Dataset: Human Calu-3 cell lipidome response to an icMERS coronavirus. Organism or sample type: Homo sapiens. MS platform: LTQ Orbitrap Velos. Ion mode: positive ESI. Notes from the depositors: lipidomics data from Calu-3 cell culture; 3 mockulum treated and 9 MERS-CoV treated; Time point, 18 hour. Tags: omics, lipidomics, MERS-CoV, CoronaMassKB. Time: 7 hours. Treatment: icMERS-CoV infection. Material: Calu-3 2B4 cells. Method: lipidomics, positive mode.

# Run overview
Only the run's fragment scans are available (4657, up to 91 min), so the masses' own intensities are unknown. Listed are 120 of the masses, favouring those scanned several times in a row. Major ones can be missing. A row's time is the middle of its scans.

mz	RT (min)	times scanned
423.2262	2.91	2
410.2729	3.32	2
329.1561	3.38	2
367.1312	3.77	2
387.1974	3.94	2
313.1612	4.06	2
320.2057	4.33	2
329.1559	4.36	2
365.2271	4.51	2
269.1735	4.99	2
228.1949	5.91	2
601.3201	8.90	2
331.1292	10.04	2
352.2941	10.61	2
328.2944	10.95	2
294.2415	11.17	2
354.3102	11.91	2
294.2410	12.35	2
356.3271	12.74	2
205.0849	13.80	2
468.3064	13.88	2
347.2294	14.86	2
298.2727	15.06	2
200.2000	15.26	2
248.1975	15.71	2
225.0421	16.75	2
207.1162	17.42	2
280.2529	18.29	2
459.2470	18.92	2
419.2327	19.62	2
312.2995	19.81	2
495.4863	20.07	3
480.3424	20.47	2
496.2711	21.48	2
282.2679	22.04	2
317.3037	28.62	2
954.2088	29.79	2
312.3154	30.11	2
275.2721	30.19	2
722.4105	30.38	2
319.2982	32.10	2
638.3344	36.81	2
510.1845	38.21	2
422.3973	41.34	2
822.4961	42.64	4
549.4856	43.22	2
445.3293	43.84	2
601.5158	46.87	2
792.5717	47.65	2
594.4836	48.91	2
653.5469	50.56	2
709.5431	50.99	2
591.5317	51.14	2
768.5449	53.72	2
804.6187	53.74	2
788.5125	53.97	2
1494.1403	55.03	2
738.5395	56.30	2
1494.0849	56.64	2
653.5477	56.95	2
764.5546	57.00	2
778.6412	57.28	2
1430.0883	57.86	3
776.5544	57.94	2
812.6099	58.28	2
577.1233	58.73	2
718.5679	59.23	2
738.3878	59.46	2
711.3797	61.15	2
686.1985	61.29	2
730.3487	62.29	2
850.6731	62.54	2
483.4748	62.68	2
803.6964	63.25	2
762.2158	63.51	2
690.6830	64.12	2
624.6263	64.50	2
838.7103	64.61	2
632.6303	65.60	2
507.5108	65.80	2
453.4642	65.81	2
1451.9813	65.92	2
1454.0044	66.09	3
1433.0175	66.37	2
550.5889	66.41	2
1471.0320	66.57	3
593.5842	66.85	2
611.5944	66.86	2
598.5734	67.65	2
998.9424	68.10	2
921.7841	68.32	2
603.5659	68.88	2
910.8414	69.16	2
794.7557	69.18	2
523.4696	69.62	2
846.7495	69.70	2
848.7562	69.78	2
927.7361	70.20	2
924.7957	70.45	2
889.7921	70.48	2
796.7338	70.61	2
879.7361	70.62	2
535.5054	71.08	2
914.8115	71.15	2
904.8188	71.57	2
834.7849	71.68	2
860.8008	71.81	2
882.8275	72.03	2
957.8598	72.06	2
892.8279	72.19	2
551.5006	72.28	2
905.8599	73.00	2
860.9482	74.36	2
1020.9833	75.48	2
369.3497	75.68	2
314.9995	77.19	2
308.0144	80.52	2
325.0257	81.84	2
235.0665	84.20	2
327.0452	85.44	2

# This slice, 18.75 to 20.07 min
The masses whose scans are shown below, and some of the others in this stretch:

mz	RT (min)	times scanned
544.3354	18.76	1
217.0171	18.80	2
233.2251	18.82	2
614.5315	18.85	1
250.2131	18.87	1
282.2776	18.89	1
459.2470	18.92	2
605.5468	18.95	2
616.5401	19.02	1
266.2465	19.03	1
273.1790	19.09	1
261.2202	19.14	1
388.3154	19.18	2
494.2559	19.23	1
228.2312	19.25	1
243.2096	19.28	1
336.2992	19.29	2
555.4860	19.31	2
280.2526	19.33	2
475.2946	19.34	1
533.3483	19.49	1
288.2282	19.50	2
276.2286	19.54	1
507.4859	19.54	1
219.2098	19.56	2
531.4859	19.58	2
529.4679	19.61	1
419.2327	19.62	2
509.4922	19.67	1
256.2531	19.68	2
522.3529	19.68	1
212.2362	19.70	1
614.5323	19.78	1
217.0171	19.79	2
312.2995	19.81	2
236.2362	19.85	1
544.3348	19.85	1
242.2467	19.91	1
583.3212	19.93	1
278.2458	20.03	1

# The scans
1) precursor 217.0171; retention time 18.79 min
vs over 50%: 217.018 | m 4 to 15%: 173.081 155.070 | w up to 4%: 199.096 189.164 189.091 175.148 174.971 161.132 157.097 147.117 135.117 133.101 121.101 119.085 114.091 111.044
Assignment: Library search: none. No formula scored well. Losses from the precursor: C3H6 to 174.971. Fragments with one fitting formula: 111.044 C6H7O2+.

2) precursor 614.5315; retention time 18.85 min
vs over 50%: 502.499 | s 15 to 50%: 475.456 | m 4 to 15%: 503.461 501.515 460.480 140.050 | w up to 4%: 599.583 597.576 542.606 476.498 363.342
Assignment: Likely inorganic or metal-containing ion. This scan alone may not settle the call.

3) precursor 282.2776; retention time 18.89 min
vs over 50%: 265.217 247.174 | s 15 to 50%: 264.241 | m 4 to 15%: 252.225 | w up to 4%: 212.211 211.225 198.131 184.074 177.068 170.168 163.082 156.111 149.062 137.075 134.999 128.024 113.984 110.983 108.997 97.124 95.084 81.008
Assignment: Ion formula probably C18H36NO+. Much of the strong signal is not assigned to this ion.

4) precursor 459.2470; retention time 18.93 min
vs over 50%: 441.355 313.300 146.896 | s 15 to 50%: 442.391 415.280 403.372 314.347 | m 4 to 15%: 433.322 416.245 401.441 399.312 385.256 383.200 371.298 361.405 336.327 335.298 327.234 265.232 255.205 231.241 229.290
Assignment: Ion formula probably C21H41NaO7P+. This scan alone may not settle the call.

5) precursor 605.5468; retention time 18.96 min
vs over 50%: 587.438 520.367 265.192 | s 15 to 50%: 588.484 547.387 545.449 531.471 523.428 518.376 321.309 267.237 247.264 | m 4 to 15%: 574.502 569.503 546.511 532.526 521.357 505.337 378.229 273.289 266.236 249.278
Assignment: Composition C39H73O4+; not identified further. This scan alone may not settle the call. Much of the strong signal is not assigned to this ion.

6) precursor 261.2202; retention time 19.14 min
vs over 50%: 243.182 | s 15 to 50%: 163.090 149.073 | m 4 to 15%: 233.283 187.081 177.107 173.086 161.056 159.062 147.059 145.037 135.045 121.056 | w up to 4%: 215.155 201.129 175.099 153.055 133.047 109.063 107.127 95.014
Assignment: Ion formula probably C18H29O+. This scan alone may not settle the call. Much of the strong signal is not assigned to this ion.

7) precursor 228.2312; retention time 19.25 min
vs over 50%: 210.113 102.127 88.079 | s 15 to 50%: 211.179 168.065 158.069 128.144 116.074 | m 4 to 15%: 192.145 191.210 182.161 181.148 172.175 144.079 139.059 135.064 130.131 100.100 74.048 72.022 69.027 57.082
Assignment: Ion formula probably C14H30NO+. Much of the strong signal is not assigned to this ion.

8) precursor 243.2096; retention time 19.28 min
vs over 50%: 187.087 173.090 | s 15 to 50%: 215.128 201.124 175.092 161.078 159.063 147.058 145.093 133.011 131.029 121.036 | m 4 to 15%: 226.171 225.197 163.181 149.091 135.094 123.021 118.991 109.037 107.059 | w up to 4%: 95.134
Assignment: Composition C18H27+; not identified further. This scan alone may not settle the call. Much of the strong signal is not assigned to this ion.

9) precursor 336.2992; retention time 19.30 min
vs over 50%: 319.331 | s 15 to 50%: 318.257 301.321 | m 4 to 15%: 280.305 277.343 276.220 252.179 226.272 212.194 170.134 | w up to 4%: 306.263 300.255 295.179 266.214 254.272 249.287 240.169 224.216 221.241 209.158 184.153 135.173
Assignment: Ion formula probably C20H38N3O+. This scan alone may not settle the call. Much of the strong signal is not assigned to this ion.

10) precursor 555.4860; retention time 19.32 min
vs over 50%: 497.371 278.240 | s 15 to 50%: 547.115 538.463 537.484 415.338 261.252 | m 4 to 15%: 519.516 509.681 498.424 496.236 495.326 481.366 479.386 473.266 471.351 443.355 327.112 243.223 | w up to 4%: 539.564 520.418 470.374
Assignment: Ion formula probably C36H63N2O2+. Much of the strong signal is not assigned to this ion.

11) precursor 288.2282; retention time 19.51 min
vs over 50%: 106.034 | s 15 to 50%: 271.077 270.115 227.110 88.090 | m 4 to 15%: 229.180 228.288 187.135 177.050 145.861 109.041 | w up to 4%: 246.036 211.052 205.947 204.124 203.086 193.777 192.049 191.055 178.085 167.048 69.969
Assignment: Ion formula probably C17H31NNaO+. Another ion of the same compound would help confirm this. Much of the strong signal is not assigned to this ion.

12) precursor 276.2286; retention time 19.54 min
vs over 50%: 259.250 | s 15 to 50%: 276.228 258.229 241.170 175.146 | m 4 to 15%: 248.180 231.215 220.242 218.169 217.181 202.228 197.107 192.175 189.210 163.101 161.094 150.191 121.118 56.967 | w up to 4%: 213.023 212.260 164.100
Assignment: Composition C16H31NNaO+; not identified further. Another ion of the same compound would help confirm this. Much of the strong signal is not assigned to this ion.

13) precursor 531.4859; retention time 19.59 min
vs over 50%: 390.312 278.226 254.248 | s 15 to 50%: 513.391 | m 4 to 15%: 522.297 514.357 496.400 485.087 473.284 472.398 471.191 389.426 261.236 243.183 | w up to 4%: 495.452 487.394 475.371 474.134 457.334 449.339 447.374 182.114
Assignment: Ion formula probably C34H63N2O2+. This scan alone may not settle the call.

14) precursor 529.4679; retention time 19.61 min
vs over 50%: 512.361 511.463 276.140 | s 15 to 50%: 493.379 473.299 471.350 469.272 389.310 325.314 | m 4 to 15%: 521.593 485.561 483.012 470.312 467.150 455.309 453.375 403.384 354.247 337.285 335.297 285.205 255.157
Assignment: Ion formula probably C32H62N2NaO2+. Another ion of the same compound would help confirm this.

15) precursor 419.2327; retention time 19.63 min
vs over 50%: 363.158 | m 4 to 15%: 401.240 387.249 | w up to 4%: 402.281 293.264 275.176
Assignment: Composition C24H36O4P+; not identified further. This scan alone may not settle the call. Much of the strong signal is not assigned to this ion.

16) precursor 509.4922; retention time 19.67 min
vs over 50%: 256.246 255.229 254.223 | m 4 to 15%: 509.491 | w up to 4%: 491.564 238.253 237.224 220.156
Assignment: Ion formula probably C32H63N2O2+. What was isolated is the M+2 isotope of that ion.

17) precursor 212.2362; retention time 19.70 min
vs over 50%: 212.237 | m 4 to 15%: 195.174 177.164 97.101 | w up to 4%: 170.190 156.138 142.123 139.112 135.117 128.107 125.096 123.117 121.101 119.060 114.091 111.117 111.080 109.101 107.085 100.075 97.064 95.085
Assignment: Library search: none. No formula scored well. Fragments with one fitting formula: 170.190 C11H24N+, 111.117 C8H15+, 97.101 C7H13+.

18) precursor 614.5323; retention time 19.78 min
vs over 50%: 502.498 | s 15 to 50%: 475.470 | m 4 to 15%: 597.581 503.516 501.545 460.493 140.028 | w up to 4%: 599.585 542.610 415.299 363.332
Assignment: Ion formula probably C36H72NO6+. This scan alone may not settle the call.
Peak assignments:
502.498 = C34H64NO+

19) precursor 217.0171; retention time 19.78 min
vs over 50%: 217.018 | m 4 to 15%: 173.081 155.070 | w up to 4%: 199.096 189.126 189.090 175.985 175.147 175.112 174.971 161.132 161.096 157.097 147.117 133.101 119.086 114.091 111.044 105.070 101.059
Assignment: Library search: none. No formula scored well. Fragments with one fitting formula: 111.044 C6H7O2+.

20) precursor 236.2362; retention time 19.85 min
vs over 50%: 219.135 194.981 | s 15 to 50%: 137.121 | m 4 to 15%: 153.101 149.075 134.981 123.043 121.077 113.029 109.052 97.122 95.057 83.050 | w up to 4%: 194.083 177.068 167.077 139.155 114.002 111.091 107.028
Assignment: Ion formula probably C16H30N+. This scan alone may not settle the call. Much of the strong signal is not assigned to this ion.

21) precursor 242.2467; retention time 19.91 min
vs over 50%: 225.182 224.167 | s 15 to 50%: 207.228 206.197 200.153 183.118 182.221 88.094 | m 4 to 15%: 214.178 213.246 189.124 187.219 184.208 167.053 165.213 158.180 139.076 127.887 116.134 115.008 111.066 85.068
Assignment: Ion formula probably C15H32NO+. This scan alone may not settle the call. Much of the strong signal is not assigned to this ion.

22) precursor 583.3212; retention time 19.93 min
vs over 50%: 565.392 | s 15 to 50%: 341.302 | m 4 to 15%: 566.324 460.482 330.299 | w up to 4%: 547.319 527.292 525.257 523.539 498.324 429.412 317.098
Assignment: Ion formula probably C27H52O11P+. This scan alone may not settle the call. Much of the strong signal is not assigned to this ion.

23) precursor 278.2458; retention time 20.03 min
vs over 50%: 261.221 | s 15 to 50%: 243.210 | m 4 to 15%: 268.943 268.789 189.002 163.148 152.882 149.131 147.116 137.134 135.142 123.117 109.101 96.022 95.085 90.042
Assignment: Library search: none. Tentative formulas, best first: C18H32NO+ 0.74. If right, neutral C18H31NO, [M+H]+. Assuming C18H32NO+: assigned product ions: 261.221 C18H29O+, 243.210 C18H27+, 163.148 C12H19+, 147.116 C11H15+, 123.117 C9H15+, 109.101 C8H13+, 95.085 C7H11+. Losses from the precursor: NH3 to 261.221, H2O + NH3 to 243.210.

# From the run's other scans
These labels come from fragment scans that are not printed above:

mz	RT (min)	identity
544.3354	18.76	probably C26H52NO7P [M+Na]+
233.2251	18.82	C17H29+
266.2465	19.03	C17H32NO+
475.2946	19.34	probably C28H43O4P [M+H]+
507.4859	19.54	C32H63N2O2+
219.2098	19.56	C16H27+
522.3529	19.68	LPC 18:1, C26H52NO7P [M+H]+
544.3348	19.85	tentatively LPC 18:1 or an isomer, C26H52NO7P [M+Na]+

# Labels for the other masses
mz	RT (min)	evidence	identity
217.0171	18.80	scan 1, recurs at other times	unknown (perhaps background, or a peak's tail)
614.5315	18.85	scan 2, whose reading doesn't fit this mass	unknown
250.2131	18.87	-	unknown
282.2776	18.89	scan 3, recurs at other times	tentatively C18H36NO+ (the spectrum may be mixed) (perhaps background, or a peak's tail)
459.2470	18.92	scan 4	tentatively C21H41NaO7P+
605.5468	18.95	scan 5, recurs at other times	probably C39H73O4+ (the spectrum may be mixed) (perhaps background, or a peak's tail)
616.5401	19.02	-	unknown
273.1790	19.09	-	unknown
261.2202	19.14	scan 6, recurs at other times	tentatively C18H29O+ (the spectrum may be mixed) (perhaps background, or a peak's tail)
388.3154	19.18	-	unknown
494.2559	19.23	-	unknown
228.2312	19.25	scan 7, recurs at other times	tentatively C14H30NO+ (the spectrum may be mixed) (perhaps background, or a peak's tail)
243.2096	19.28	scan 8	probably C18H27+ (the spectrum may be mixed)
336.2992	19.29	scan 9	tentatively C20H38N3O+ (the spectrum may be mixed)
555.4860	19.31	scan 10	tentatively C36H63N2O2+ (the spectrum may be mixed)
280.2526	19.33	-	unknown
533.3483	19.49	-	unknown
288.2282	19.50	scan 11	tentatively C17H31NNaO+ (the spectrum may be mixed)
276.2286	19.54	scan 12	probably C16H31NNaO+ (the spectrum may be mixed)
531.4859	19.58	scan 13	tentatively C34H63N2O2+
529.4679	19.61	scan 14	tentatively C32H62N2NaO2+
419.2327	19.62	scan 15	probably C24H36O4P+ (the spectrum may be mixed)
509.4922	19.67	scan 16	perhaps an isotope peak of C32H63N2O2+
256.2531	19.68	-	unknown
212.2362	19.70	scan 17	unknown
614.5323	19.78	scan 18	tentatively C36H72NO6+
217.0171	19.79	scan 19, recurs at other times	unknown (perhaps background, or a peak's tail)
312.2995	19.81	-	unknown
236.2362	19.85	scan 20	tentatively C16H30N+ (the spectrum may be mixed)
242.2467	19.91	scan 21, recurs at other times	tentatively C15H32NO+ (the spectrum may be mixed) (perhaps background, or a peak's tail)
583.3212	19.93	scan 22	tentatively C27H52O11P+ (the spectrum may be mixed)
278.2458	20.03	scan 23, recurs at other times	unknown (perhaps background, or a peak's tail)